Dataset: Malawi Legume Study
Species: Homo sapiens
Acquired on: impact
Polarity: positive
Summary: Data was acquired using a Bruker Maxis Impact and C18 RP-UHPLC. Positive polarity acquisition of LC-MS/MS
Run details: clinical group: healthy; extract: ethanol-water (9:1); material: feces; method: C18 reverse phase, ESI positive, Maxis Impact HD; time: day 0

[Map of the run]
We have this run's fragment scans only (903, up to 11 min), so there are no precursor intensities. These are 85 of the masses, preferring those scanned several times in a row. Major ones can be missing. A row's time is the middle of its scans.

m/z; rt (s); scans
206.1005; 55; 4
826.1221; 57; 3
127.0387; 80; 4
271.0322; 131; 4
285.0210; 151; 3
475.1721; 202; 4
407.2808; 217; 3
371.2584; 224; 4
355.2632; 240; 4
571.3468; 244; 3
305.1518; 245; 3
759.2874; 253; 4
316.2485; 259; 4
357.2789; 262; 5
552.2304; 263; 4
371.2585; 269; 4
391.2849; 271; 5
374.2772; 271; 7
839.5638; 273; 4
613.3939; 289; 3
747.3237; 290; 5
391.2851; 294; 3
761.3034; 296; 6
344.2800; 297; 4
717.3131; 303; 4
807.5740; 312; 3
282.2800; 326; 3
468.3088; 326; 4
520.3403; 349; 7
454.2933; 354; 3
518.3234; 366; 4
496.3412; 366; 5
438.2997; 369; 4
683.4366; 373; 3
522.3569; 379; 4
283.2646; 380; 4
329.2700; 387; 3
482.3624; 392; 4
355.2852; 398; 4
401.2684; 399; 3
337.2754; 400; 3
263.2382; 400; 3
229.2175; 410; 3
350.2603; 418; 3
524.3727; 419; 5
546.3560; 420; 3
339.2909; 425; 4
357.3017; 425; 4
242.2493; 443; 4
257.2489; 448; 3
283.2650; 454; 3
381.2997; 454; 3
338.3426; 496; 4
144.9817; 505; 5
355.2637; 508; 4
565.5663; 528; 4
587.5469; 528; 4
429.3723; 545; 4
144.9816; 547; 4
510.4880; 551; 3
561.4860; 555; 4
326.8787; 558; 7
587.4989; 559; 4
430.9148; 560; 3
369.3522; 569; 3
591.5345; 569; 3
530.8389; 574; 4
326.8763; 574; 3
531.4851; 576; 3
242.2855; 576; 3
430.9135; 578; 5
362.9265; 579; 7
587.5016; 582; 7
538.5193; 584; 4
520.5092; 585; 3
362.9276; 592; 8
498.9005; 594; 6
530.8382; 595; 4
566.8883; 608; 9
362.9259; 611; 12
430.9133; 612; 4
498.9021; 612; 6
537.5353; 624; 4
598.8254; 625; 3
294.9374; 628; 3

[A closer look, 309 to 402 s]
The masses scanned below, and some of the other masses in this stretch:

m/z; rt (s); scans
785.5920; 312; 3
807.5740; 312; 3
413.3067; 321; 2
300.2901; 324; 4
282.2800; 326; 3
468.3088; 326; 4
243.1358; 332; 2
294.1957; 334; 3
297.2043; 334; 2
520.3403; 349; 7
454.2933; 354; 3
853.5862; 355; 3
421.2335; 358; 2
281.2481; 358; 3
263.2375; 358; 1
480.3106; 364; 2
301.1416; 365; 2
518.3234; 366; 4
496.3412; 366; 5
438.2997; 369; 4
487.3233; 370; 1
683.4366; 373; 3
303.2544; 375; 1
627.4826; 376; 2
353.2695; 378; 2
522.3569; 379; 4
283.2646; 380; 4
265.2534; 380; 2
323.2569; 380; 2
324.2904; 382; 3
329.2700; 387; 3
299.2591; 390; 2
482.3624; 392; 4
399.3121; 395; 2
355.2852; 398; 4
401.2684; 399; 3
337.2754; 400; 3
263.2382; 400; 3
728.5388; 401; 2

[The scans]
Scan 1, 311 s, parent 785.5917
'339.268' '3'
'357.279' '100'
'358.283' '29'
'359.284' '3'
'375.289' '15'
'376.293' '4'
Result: Ion formula C48H81O8+; adduct and structure open. Class: Steroids and steroid derivatives.
Peak formulas, by exact mass: 375.289: C24H39O3+ | 357.279: C24H37O2+

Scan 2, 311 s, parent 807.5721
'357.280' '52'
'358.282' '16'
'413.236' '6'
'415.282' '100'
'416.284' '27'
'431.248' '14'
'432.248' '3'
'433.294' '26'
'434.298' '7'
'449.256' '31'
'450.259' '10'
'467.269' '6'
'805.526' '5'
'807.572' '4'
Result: Ion formula C48H80NaO8+; adduct and structure open. Class: Steroids and steroid derivatives.
Peak formulas, by exact mass: 807.572: C48H80NaO8+ precursor | 449.256: C25H37O7+ | 357.280: C24H37O2+

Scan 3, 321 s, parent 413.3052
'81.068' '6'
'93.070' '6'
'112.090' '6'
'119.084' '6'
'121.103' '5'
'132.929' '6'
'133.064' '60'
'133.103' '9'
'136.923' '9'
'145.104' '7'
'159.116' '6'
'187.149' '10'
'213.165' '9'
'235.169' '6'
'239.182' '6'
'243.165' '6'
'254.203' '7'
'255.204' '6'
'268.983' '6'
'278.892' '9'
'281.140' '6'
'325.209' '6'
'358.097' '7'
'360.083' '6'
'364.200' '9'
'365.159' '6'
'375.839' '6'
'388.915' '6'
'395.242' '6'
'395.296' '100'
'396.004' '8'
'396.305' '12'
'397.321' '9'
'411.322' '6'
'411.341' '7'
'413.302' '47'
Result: Ion formula C27H41O3+; adduct and structure open.
Peak formulas, by exact mass: 413.302: C27H41O3+ precursor | 396.305: C27H40O2+• | 395.296: C27H39O2+ (H2O lost) | 235.169: C15H23O2+ (C12H18O lost) | 213.165: C16H21+ | 187.149: C14H19+ | 159.116: C12H15+ | 133.064: C9H9O+ | 119.084: C9H11+ | 93.070: C7H9+

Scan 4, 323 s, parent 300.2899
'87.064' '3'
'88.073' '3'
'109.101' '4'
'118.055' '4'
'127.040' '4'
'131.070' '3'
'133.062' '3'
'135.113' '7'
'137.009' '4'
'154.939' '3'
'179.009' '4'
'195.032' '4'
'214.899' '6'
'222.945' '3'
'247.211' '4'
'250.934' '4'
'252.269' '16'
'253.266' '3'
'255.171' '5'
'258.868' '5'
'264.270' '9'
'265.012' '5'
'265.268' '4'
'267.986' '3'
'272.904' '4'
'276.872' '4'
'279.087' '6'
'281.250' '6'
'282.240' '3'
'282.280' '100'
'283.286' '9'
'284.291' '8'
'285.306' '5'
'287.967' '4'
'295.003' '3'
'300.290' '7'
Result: Ion formula C18H38NO2+; adduct and structure open.
Peak formulas, by exact mass: 300.290: C18H38NO2+ precursor | 282.280: C18H36NO+ (H2O lost) | 264.270: C18H34N+ (2 H2O lost) | 252.269: C17H34N+ (CH4O2 lost)

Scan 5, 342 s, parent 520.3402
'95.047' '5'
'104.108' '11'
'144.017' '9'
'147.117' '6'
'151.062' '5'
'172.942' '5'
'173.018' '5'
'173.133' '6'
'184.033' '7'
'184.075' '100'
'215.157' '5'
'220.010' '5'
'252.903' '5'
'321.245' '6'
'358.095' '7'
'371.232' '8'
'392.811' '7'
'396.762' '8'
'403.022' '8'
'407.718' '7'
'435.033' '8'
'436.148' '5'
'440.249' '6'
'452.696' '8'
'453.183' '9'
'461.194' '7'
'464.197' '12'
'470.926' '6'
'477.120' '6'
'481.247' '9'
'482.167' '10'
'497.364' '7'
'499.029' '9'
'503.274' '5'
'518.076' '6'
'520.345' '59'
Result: LPC 18:2, C26H50NO7P, [M+H]+; lysophosphatidylcholine by its class-specific fragments.
Peak formulas, by exact mass: 520.345: C26H51NO7P+ precursor | 184.075: C12H10NO+ | 173.133: C13H17+ | 147.117: C11H15+ | 104.108: C5H14NO+

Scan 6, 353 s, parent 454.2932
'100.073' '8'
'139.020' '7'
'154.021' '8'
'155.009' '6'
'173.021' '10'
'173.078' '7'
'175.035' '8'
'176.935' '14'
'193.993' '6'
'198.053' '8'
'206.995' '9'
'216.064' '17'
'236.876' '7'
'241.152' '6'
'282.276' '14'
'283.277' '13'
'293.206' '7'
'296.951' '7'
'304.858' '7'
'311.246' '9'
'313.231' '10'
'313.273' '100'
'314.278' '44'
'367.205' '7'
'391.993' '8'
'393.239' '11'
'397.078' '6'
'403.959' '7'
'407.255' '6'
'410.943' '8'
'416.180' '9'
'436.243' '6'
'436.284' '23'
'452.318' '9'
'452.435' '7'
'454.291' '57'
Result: LPE 16:0, C21H44NO7P, [M+H]+; lysophosphatidylethanolamine by its class-specific fragments.
Peak formulas, by exact mass: 454.291: C21H45NO7P+ precursor | 436.284: C21H43NO6P+ (H2O lost) | 407.255: C20H40O6P+ (CH5NO lost) | 393.239: C19H38O6P+ (C2H7NO lost) | 313.273: C19H37O3+ (C2H8NO4P lost) | 216.064: C5H15NO6P+ | 198.053: C5H13NO5P+ | 173.021: C3H10O6P+ | 155.009: C3H8O5P+

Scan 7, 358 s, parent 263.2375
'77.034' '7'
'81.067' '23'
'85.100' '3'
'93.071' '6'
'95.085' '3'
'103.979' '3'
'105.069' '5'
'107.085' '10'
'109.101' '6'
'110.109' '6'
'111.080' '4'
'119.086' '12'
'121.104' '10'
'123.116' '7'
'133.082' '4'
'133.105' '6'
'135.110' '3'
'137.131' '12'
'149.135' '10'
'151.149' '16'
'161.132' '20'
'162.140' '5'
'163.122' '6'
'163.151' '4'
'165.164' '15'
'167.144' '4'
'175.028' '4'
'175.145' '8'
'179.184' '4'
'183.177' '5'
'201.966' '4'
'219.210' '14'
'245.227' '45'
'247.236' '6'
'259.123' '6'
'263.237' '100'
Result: Ion formula C18H31O+; adduct and structure open.
Peak formulas, by exact mass: 263.237: C18H31O+ precursor | 245.227: C18H29+ (H2O lost) | 219.210: C16H27+ (C2H4O lost) | 167.144: C11H19O+ (C7H12 lost) | 165.164: C12H21+ (C6H10O lost) | 162.140: C12H18+• | 161.132: C12H17+ (C6H14O lost) | 151.149: C11H19+ (C7H12O lost) | 123.116: C9H15+ (C9H16O lost) | 119.086: C9H11+ (C9H20O lost) | 111.080: C7H11O+ (C11H20 lost) | 109.101: C8H13+ (C10H18O lost) | 107.085: C8H11+ (C10H20O lost) | 95.085: C7H11+ (C11H20O lost) | 93.071: C7H9+ (C11H22O lost) | 85.100: C6H13+ (C12H18O lost)

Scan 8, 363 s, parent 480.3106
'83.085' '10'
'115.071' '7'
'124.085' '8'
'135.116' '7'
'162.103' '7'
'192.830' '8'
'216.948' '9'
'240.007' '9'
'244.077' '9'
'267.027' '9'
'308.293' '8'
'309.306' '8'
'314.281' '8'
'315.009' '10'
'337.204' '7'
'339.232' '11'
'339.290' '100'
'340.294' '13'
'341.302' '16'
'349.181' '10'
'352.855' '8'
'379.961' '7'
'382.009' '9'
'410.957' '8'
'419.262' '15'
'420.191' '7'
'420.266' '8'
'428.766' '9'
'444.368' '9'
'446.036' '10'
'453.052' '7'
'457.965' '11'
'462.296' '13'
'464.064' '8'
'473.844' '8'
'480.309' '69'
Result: Lipid: LPE 18:1 (C23H46NO7P, [M+H]+).
Peak formulas, by exact mass: 480.309: C23H47NO7P+ precursor | 462.296: C23H45NO6P+ (H2O lost) | 339.290: C21H39O3+ (C2H8NO4P lost) | 308.293: C20H38NO+ (C3H9O6P lost) | 135.116: C10H15+ | 83.085: C6H11+

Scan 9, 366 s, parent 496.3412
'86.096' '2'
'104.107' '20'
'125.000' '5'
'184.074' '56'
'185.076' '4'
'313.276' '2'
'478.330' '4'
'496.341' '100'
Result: Fragments are those of a lysophosphatidylcholine. Mass fits LPC 16:0, C24H50NO7P, as [M+H]+. The spectrum gives chain length, not branching or attachment site.
Peak formulas, by exact mass: 496.341: C24H51NO7P+ precursor | 478.330: C24H49NO6P+ (H2O lost) | 184.074: C5H15NO4P+ | 125.000: C2H6O4P+ | 104.107: C5H14NO+

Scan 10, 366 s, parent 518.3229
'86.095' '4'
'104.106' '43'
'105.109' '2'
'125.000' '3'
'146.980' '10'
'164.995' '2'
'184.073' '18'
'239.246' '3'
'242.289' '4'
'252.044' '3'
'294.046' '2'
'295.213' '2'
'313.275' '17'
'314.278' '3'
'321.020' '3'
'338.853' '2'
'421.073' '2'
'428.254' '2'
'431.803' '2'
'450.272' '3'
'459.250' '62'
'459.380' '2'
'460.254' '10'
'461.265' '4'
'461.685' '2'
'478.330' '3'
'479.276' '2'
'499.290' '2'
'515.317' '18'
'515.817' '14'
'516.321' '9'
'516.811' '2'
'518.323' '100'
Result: Elutes with scan 9, and together they fit one molecule, C24H50NO7P, as [M+H]+ there and [M+Na]+ here. That would make the ion C24H50NNaO7P+.
Peak formulas, by exact mass: 518.323: C24H50NNaO7P+ precursor | 461.265: C21H43NaO7P+ (C3H7N lost) | 459.250: C21H41NaO7P+ (C3H9N lost) | 313.275: C19H37O3+ | 104.106: C5H14NO+

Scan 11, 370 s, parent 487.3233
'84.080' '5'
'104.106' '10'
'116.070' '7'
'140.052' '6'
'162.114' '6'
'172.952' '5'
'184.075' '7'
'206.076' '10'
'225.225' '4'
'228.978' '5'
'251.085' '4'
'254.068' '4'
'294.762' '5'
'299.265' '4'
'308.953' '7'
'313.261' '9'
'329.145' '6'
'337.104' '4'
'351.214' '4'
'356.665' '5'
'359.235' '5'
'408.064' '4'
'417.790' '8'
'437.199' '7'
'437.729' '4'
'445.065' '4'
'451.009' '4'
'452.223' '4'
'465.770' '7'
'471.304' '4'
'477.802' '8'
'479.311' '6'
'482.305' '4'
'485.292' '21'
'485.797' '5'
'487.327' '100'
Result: Small ions: 116.070 C5H10NO2+, 104.106 C5H14NO+, 84.080 C5H10N+. No confident formula. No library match.

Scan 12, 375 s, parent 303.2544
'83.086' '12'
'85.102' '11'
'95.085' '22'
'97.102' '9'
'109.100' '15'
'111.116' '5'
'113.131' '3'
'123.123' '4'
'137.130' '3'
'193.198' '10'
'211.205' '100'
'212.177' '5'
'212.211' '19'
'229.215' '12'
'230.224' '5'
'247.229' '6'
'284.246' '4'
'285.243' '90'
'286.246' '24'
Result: [M+H]+ of MG 14:0, C17H34O4; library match, given at the level the spectrum supports. Compound class: monoacylglycerol.
Peak formulas, by exact mass: 285.243: C17H33O3+ (H2O lost) | 229.215: C14H29O2+ (C3H6O2 lost) | 211.205: C14H27O+ (C3H8O3 lost) | 111.116: C8H15+ (C9H20O4 lost) | 109.100: C8H13+ | 97.102: C7H13+ | 95.085: C7H11+ | 85.102: C6H13+ | 83.086: C6H11+

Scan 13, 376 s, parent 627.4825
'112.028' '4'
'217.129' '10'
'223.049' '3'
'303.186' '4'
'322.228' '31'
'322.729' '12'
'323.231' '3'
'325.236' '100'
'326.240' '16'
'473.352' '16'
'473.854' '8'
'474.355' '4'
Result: Elutes with scan 12, and together they fit one molecule, C17H34O4, as [M+H]+ there and [2M+Na]+ here. The ion is then C34H68NaO8+.

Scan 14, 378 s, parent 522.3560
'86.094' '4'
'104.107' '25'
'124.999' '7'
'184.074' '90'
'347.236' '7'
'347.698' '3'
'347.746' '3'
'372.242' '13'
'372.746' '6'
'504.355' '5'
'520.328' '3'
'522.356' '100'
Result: lysophosphatidylcholine; LPC 18:1; C26H52NO7P; [M+H]+. The chain is known only by its carbons and double bonds.
Peak formulas, by exact mass: 522.356: C26H53NO7P+ precursor | 347.236: C18H36O4P+ (C8H17NO3 lost) | 184.074: C5H15NO4P+ | 124.999: C2H6O4P+ | 104.107: C5H14NO+

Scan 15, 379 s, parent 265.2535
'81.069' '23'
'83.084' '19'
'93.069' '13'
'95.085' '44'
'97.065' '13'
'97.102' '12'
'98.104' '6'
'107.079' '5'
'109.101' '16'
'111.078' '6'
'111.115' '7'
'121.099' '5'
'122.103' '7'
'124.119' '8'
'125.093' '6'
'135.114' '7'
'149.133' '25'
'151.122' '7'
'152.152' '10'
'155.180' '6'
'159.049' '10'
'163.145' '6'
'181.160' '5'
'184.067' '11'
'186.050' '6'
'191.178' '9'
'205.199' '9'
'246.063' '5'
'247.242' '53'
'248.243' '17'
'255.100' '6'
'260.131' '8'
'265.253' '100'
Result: Ion formula C18H33O+; adduct and structure open.
Peak formulas, by exact mass: 265.253: C18H33O+ precursor | 247.242: C18H31+ (H2O lost) | 191.178: C14H23+ (C4H10O lost) | 181.160: C12H21O+ (C6H12 lost) | 155.180: C11H23+ (C7H10O lost) | 149.133: C11H17+ (C7H16O lost) | 109.101: C8H13+ (C10H20O lost) | 97.102: C7H13+ (C11H20O lost) | 97.065: C6H9O+ (C12H24 lost) | 95.085: C7H11+ (C11H22O lost) | 93.069: C7H9+ (C11H24O lost) | 83.084: C6H11+ (C12H22O lost) | 81.069: C6H9+ (C12H24O lost)

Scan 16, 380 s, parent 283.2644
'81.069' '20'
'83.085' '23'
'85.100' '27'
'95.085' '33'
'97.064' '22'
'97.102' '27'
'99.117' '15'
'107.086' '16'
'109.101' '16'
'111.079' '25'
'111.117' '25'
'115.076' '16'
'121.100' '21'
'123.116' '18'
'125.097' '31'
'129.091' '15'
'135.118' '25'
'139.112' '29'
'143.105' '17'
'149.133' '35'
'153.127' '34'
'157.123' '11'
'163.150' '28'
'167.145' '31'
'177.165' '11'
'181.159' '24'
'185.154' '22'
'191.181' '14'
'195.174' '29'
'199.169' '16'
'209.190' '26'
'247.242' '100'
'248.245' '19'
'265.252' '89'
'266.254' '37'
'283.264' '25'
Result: Ion formula C18H35O2+; adduct and structure open.
Peak formulas, by exact mass: 283.264: C18H35O2+ precursor | 265.252: C18H33O+ (H2O lost) | 247.242: C18H31+ (2 H2O lost) | 209.190: C14H25O+ (C4H10O lost) | 199.169: C12H23O2+ (C6H12 lost) | 195.174: C13H23O+ (C5H12O lost) | 185.154: C11H21O2+ (C7H14 lost) | 181.159: C12H21O+ (C6H14O lost) | 157.123: C9H17O2+ (C9H18 lost) | 153.127: C10H17O+ (C8H18O lost) | 149.133: C11H17+ | 143.105: C8H15O2+ (C10H20 lost) | 139.112: C9H15O+ (C9H20O lost) | 135.118: C10H15+ | 129.091: C7H13O2+ (C11H22 lost) | 125.097: C8H13O+ (C10H22O lost) | 123.116: C9H15+ (C9H20O2 lost) | 121.100: C9H13+ | 115.076: C6H11O2+ (C12H24 lost) | 111.117: C8H15+ (C10H20O2 lost) | 109.101: C8H13+ (C10H22O2 lost) | 107.086: C8H11+ | 99.117: C7H15+ (C11H20O2 lost) | 97.102: C7H13+ (C11H22O2 lost) | 97.064: C6H9O+ (C12H26O lost) | 95.085: C7H11+ (C11H24O2 lost) | 85.100: C6H13+ (C12H22O2 lost) | 83.085: C6H11+ | 81.069: C6H9+

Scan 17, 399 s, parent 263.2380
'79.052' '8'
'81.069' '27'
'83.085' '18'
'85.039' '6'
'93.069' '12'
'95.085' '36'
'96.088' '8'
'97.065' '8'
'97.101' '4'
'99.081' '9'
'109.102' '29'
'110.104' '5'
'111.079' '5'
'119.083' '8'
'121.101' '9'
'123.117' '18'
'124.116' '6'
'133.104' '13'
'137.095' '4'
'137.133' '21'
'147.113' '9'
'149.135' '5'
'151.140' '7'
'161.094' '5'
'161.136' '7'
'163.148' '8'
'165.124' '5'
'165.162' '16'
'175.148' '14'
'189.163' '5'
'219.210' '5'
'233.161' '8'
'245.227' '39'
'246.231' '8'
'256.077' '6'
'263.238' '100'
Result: Ion formula C18H31O+; adduct and structure open. Class: Fatty Acyls. May be an in-source fragment.
Peak formulas, by exact mass: 263.238: C18H31O+ precursor | 245.227: C18H29+ (H2O lost) | 219.210: C16H27+ (C2H4O lost) | 189.163: C14H21+ (C4H10O lost) | 175.148: C13H19+ (C5H12O lost) | 163.148: C12H19+ (C6H12O lost) | 137.133: C10H17+ (C8H14O lost) | 137.095: C9H13O+ (C9H18 lost) | 123.117: C9H15+ (C9H16O lost) | 121.101: C9H13+ (C9H18O lost) | 111.079: C7H11O+ (C11H20 lost) | 109.102: C8H13+ (C10H18O lost) | 99.081: C6H11O+ (C12H20 lost) | 97.101: C7H13+ (C11H18O lost) | 97.065: C6H9O+ (C12H22 lost) | 95.085: C7H11+ (C11H20O lost) | 93.069: C7H9+ (C11H22O lost) | 83.085: C6H11+ (C12H20O lost) | 81.069: C6H9+ (C12H22O lost)

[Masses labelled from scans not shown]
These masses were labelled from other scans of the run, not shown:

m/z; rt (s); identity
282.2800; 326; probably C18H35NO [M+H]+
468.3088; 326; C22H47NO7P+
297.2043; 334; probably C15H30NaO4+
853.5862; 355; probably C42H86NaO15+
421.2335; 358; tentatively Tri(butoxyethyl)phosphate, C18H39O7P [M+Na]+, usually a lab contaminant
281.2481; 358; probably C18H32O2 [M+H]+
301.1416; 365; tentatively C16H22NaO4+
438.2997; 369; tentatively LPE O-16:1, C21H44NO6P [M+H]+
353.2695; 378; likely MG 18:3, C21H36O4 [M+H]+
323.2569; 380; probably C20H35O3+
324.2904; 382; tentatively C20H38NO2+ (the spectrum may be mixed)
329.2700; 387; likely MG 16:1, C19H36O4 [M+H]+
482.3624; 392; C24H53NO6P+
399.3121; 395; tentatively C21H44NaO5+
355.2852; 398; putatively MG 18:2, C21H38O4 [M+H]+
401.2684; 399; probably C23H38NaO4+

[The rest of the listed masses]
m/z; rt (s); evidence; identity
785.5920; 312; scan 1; C48H81O8+
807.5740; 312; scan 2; C48H80NaO8+
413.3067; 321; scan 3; C27H41O3+
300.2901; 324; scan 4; C18H38NO2+
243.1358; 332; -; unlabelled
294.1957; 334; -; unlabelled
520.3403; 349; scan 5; LPC 18:2, C26H50NO7P [M+H]+
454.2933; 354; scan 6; LPE 16:0, C21H44NO7P [M+H]+
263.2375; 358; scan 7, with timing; probably [M+H-H2O]+ of the molecule that gives 281.2481 (C18H32O2)
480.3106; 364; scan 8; LPE 18:1, C23H46NO7P [M+H]+
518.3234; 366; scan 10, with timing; probably [M+Na]+ of the molecule that gives 496.3412 (LPC 16:0)
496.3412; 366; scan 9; LPC 16:0, C24H50NO7P [M+H]+
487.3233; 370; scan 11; unlabelled
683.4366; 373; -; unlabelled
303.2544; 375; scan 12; putatively MG 14:0, C17H34O4 [M+H]+
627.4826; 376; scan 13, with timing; probably [2M+Na]+ of the molecule that gives 303.2544 (putatively MG 14:0)
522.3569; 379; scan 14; LPC 18:1, C26H52NO7P [M+H]+
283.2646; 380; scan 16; C18H35O2+
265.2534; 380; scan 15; C18H33O+
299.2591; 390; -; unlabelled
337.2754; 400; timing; probably [M+H-H2O]+ of the molecule that gives 355.2852 (putatively MG 18:2)
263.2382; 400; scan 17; C18H31O+
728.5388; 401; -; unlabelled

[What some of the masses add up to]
- At 358 s, 2 masses probably come from one molecule, C18H32O2: 281.2481 [M+H]+ and 263.2375 [M+H-H2O]+.
- At 366 s, 2 masses probably come from one molecule, LPC 16:0 (C24H50NO7P): 496.3412 [M+H]+ and 518.3234 [M+Na]+.
- At 375 s, 2 masses probably come from one molecule, putatively MG 14:0 (C17H34O4): 303.2544 [M+H]+ and 627.4826 [2M+Na]+.
- At 398 s, 2 masses probably come from one molecule, putatively MG 18:2 (C21H38O4): 355.2852 [M+H]+ and 337.2754 [M+H-H2O]+.